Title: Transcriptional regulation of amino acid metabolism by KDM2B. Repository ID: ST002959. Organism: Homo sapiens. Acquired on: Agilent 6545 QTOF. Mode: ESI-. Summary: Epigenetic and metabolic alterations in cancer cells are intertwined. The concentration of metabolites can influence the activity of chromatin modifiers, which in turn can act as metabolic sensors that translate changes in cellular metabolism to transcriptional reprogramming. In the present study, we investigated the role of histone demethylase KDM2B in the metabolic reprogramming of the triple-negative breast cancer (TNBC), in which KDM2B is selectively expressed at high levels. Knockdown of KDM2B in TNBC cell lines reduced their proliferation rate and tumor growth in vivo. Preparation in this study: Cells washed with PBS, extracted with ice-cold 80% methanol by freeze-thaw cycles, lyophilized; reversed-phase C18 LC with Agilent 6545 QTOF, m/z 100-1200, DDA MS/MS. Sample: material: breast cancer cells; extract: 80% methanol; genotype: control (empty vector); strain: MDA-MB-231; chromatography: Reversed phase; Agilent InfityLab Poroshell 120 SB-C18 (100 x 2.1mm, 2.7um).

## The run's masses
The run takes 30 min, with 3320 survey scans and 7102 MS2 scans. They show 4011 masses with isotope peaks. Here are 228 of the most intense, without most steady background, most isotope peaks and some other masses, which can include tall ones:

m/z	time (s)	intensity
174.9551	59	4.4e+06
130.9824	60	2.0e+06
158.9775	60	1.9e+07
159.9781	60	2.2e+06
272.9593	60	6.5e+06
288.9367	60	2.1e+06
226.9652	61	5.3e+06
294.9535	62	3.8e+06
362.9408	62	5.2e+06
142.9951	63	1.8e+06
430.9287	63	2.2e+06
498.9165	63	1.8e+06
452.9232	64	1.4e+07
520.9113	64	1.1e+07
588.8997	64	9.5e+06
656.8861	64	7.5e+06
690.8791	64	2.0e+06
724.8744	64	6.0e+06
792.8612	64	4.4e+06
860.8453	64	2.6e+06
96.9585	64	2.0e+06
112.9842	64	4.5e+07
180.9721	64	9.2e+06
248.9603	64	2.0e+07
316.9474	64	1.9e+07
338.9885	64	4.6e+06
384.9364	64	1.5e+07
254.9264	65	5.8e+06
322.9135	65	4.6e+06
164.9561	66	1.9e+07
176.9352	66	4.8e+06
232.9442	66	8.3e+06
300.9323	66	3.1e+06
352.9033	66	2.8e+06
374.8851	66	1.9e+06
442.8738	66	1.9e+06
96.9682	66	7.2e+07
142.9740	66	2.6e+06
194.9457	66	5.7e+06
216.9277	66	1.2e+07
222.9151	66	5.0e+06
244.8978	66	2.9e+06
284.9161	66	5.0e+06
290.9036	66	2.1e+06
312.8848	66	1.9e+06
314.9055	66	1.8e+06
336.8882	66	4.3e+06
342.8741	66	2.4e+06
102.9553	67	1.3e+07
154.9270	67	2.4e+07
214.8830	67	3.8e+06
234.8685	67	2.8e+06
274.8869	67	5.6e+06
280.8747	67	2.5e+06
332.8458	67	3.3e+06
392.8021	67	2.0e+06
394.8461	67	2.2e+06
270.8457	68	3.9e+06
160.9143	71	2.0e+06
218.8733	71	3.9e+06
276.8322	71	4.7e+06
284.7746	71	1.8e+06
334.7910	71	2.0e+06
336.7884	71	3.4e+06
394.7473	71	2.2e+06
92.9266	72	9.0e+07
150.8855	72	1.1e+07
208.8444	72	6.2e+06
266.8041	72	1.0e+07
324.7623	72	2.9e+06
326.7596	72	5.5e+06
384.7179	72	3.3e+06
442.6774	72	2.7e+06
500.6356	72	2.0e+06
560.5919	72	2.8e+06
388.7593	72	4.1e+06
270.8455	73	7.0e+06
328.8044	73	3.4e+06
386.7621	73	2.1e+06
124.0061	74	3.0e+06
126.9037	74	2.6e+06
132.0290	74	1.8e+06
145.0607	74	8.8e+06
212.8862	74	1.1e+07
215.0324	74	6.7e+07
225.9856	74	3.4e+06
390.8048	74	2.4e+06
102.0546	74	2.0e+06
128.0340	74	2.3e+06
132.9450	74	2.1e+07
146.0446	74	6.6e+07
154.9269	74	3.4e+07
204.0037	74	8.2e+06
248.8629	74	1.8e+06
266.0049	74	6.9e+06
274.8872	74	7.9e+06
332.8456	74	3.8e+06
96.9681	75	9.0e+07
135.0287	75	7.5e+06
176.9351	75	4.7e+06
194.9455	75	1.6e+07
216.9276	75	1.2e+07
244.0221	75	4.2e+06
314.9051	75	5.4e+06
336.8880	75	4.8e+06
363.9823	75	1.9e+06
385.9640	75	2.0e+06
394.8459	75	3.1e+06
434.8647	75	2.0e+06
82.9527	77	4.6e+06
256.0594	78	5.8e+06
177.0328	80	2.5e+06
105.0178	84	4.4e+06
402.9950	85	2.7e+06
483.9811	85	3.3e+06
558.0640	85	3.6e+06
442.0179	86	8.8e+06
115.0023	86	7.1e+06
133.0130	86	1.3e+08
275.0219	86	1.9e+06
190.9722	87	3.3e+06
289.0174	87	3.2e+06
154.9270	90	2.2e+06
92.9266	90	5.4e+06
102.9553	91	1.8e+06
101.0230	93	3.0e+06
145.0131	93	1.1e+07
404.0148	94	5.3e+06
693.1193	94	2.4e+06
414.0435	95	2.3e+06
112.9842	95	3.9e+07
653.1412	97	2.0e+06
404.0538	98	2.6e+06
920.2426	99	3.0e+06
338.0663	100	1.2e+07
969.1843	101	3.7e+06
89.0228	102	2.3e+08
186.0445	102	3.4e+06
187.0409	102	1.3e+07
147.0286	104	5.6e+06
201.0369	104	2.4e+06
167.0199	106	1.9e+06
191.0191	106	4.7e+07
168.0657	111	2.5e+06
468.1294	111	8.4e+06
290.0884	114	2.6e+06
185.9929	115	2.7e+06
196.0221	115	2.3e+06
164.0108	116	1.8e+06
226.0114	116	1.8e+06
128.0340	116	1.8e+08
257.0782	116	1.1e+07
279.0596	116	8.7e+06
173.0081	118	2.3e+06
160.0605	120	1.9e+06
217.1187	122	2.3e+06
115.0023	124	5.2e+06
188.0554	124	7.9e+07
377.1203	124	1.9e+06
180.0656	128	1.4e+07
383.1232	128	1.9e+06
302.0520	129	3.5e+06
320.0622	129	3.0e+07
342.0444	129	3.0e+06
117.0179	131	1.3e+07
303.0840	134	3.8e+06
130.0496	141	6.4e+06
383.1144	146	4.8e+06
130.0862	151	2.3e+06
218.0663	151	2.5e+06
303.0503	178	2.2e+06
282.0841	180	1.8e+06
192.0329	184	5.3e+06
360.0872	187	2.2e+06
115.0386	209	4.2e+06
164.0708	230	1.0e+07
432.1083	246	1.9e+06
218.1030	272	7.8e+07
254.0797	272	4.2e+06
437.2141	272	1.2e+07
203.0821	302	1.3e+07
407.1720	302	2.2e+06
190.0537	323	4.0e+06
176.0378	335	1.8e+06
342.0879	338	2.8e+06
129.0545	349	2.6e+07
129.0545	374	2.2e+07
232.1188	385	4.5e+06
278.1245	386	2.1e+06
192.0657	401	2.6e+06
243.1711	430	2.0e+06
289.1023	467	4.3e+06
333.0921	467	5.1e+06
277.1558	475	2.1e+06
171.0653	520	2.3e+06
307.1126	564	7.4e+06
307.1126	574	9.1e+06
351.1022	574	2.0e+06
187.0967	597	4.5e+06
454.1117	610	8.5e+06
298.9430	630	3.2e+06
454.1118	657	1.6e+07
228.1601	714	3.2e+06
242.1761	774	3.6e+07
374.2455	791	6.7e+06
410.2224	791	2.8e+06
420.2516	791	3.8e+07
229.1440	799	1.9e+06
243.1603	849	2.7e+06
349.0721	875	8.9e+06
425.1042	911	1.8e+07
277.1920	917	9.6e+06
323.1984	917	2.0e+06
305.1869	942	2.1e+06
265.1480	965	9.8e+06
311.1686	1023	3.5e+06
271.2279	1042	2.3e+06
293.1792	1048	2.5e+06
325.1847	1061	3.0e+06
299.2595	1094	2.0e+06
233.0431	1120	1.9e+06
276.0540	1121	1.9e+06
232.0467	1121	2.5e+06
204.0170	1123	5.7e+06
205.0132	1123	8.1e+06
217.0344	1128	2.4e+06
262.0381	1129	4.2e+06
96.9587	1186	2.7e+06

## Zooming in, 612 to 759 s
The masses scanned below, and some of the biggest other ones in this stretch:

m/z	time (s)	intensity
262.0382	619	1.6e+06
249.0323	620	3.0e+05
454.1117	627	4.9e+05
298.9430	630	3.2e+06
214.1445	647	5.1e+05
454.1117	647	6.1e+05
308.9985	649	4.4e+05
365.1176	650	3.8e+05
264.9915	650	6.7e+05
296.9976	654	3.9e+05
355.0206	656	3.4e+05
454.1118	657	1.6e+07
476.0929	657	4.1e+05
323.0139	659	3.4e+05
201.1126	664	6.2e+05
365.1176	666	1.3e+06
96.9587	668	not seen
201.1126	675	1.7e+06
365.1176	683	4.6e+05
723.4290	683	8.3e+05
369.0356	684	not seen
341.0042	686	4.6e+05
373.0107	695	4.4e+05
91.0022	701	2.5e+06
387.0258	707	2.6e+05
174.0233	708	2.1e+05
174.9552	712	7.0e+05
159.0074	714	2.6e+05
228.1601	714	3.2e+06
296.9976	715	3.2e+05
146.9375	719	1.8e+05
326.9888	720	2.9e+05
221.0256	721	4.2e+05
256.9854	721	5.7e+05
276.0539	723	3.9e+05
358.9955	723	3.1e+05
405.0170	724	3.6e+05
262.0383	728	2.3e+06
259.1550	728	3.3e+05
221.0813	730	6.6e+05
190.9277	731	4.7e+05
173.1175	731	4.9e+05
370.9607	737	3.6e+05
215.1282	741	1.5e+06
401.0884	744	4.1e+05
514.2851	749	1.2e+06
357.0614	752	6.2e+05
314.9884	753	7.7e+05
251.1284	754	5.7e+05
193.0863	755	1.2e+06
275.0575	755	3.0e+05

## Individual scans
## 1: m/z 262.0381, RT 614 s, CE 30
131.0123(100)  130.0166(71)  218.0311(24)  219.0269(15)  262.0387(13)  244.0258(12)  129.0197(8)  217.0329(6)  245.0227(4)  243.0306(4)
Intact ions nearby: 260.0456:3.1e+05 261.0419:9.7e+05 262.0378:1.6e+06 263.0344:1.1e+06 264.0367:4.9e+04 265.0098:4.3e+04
Reads as metal adduct ion. Estimated probability 0.60.

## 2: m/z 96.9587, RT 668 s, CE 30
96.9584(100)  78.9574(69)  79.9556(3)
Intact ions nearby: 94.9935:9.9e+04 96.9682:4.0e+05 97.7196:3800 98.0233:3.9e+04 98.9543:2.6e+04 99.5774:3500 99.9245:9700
Reads as inorganic or metal-containing ion. Estimated probability 0.65.

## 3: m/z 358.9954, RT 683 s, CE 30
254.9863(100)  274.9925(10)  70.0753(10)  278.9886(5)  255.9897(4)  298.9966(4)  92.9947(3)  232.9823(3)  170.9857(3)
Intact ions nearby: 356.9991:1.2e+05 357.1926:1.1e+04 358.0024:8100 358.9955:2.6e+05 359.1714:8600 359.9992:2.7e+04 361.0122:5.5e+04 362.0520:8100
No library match. Tentative formulas, best first: C8H12N2O10PS-, score 0.12.

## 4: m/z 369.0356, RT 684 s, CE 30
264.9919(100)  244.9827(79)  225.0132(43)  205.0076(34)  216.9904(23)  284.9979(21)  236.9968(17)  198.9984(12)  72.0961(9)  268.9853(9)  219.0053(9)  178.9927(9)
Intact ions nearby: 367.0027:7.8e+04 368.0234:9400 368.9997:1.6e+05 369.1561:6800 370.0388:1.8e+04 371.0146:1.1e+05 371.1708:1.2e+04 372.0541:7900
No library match. Tentative formulas, best first: C9H13N4O10S-, score 0.22.

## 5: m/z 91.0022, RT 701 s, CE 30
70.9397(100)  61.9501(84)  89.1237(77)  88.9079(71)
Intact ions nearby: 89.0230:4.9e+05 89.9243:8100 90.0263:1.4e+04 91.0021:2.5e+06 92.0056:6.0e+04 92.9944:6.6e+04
Reads as inorganic or metal-containing ion. Estimated probability 0.65.

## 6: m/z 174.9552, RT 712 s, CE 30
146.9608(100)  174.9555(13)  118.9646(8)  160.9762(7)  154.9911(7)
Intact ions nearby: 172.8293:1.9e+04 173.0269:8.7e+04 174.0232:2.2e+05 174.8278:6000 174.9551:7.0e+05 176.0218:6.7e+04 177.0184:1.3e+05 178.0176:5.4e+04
Reads as calcium adduct ion (CaC3H3O6-). A better scan would help confirm this. Estimated probability 0.84.

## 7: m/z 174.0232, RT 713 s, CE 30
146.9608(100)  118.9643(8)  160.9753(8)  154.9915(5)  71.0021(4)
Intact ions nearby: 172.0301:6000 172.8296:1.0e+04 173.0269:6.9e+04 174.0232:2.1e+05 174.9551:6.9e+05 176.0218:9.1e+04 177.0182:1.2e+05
Reads as inorganic or metal-containing ion. Estimated probability 0.80.

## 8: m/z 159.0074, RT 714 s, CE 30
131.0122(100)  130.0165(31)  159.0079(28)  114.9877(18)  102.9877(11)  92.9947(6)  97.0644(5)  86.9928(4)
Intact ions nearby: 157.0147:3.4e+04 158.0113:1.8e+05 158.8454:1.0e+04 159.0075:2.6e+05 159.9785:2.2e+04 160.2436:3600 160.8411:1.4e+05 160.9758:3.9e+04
C9H3O3-; most likely C9H4O3 as [M-H]-. No structure assigned. Estimated probability 0.84.

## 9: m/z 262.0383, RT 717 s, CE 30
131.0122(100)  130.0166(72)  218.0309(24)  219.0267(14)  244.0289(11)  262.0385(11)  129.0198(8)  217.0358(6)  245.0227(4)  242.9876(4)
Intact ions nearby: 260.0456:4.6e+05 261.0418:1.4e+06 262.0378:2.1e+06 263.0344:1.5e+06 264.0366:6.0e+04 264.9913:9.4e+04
Reads as metal adduct ion. Estimated probability 0.60.

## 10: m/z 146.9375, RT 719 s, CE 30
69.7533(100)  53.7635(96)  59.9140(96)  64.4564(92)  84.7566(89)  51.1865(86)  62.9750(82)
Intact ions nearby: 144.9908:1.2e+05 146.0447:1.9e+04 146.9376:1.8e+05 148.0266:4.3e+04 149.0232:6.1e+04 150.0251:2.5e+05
Reads as inorganic or metal-containing ion. A better scan would help confirm this. Estimated probability 0.78.

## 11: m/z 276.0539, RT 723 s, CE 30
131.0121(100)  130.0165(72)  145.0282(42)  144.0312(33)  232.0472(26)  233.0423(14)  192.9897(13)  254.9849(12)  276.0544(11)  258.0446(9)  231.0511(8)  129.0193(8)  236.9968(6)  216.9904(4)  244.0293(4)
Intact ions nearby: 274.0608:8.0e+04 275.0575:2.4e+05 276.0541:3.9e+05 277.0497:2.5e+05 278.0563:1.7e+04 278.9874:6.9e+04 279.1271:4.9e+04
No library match. Tentative formulas, best first: C13H11ClN3O2-, score 0.12.

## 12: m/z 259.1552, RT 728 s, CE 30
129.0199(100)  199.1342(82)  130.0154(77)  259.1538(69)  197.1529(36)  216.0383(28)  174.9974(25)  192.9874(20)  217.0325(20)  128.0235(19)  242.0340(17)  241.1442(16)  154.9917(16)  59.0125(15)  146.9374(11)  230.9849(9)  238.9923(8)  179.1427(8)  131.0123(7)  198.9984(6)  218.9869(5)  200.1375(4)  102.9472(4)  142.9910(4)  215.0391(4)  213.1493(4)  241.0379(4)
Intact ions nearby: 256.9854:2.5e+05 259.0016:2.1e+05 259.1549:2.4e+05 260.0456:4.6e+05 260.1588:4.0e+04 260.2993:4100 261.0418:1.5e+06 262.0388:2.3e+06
The ion is C13H23O5-.

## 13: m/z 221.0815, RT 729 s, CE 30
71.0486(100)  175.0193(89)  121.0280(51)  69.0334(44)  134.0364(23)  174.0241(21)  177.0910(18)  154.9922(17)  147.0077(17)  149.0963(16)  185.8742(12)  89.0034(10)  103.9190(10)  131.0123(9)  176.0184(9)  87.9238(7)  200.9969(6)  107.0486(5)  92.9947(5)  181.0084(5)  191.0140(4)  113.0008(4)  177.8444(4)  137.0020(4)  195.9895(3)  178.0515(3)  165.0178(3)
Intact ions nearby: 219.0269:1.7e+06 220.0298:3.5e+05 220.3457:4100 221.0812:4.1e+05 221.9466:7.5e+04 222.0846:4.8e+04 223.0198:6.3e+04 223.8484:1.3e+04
Tentatively Monobutyl phthalate, CCCCOC(=O)c1ccccc1C(=O)O (C12H14O4, [M-H]-). Estimated probability 0.59. Likely class: Benzene and substituted derivatives.
Candidates for C12H14O4 [M-H]-, with the chance of each: Monobutyl phthalate, CCCCOC(=O)c1ccccc1C(=O)O (59%) | not listed (41%)
Peaks: m/z 177.0910 C11H13O2- (loss of CO2) | m/z 149.0963 C10H13O- (loss of C2O3) | m/z 134.0364 C8H6O2-• | m/z 121.0280 C7H5O2- (loss of C5H8O2) | m/z 107.0486 C7H7O- (loss of C5H6O3) | m/z 71.0486 C4H7O- (loss of C8H6O3) | m/z 69.0334 C4H5O- (loss of C8H8O3)

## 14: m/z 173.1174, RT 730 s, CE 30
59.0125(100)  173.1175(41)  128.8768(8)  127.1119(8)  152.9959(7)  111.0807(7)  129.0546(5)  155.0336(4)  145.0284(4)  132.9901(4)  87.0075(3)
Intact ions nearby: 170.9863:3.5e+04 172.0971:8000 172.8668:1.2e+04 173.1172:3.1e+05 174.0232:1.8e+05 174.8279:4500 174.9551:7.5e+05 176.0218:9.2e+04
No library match. No formula scored well.

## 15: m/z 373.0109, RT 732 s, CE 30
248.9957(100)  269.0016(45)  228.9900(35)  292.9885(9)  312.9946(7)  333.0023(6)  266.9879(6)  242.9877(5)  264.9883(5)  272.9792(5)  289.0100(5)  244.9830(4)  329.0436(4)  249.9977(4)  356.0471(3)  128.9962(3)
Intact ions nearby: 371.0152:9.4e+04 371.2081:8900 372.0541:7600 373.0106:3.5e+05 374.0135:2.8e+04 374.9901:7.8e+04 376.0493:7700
Reads as metal adduct ion. Estimated probability 0.55.

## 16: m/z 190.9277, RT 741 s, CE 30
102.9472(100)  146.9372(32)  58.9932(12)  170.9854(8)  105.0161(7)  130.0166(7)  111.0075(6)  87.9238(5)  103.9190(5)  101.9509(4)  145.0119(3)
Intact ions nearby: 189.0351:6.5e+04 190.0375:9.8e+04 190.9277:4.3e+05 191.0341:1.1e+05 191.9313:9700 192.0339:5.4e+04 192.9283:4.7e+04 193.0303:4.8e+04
Reads as inorganic or metal-containing ion. Estimated probability 0.80.

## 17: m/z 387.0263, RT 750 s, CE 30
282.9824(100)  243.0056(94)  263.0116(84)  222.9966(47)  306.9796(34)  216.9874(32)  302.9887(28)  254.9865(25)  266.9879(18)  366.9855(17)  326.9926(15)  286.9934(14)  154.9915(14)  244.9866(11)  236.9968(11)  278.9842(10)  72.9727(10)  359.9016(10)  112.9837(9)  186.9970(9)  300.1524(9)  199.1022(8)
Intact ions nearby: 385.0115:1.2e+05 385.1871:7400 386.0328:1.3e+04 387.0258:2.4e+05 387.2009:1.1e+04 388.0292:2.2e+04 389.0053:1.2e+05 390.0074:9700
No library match. Tentative formulas, best first: C15H10F3N2O5S-, score 0.36.

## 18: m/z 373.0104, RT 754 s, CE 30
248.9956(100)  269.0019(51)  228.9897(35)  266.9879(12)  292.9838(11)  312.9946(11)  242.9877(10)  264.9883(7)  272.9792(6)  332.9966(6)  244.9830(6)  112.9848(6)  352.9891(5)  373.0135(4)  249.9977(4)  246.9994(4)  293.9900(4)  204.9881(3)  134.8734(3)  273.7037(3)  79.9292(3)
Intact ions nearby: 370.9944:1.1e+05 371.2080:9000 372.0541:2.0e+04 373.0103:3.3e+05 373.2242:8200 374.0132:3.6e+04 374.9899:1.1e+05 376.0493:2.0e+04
Reads as metal adduct ion. Estimated probability 0.55.

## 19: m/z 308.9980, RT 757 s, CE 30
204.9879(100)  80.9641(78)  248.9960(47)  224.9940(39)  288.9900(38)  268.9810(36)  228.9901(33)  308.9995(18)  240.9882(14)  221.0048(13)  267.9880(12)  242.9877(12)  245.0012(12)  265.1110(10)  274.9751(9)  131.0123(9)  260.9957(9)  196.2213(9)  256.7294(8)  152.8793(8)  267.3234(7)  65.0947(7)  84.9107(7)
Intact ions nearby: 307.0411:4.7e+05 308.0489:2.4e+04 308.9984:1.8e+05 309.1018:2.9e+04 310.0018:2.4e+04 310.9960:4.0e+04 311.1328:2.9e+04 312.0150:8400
C7H5F7NaO4-; most likely C6H5F7O2 as [M-H+HCOONa]-. No structure assigned. This ion alone may not settle the call. Estimated probability 0.73.
Peaks: m/z 288.9900 C7H4F6NaO4- (loss of HF) | m/z 248.9960 C7H3F6O3- | m/z 242.9877 C5H2F7O3- (loss of C2H3NaO) | m/z 240.9882 C6H3F5NaO3- (loss of CH2F2O) | m/z 224.9940 C6H3F5NaO2- (loss of CH2F2O2) | m/z 131.0123 C3H5FNaO3- (loss of C4F6O)

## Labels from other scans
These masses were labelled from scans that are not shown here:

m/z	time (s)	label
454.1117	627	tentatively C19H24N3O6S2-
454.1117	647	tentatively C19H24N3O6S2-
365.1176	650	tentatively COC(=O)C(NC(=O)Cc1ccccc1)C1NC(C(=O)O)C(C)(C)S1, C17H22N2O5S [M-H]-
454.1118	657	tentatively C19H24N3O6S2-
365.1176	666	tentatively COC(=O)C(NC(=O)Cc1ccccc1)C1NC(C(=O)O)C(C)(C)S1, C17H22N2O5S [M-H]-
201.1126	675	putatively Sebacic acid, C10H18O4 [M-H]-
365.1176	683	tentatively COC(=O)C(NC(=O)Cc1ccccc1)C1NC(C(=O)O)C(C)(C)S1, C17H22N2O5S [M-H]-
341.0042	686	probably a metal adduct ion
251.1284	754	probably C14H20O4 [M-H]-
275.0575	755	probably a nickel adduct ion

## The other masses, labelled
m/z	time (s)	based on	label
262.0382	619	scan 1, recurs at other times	probably a metal adduct ion (perhaps background, or a peak's tail)
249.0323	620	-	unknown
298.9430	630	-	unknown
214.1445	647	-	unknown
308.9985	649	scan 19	probably C6H5F7O2 [M-H+HCOONa]-
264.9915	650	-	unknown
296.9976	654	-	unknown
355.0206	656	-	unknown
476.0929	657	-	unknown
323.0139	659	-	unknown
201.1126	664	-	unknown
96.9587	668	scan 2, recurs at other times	probably an inorganic or metal-containing ion (not in the survey scan, so doubtful) (perhaps background, or a peak's tail)
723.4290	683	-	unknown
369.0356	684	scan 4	unknown
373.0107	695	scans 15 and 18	probably a metal adduct ion
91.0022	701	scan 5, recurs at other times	probably an inorganic or metal-containing ion (perhaps background, or a peak's tail)
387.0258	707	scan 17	unknown
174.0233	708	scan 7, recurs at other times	probably an inorganic or metal-containing ion (perhaps background, or a peak's tail)
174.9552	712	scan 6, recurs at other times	probably a calcium adduct ion (perhaps background, or a peak's tail)
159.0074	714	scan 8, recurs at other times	probably C9H4O3 [M-H]- (perhaps background, or a peak's tail)
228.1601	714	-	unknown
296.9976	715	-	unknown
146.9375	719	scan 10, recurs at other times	probably an inorganic or metal-containing ion (perhaps background, or a peak's tail)
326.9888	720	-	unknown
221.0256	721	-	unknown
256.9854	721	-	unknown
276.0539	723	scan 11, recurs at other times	unknown (perhaps background, or a peak's tail)
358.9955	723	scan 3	unknown
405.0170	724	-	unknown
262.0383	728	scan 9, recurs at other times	probably a metal adduct ion (perhaps background, or a peak's tail)
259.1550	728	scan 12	probably C13H23O5-
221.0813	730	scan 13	tentatively Monobutyl phthalate, C12H14O4 [M-H]-, usually a lab contaminant
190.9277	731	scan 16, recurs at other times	probably an inorganic or metal-containing ion (perhaps background, or a peak's tail)
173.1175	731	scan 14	unknown
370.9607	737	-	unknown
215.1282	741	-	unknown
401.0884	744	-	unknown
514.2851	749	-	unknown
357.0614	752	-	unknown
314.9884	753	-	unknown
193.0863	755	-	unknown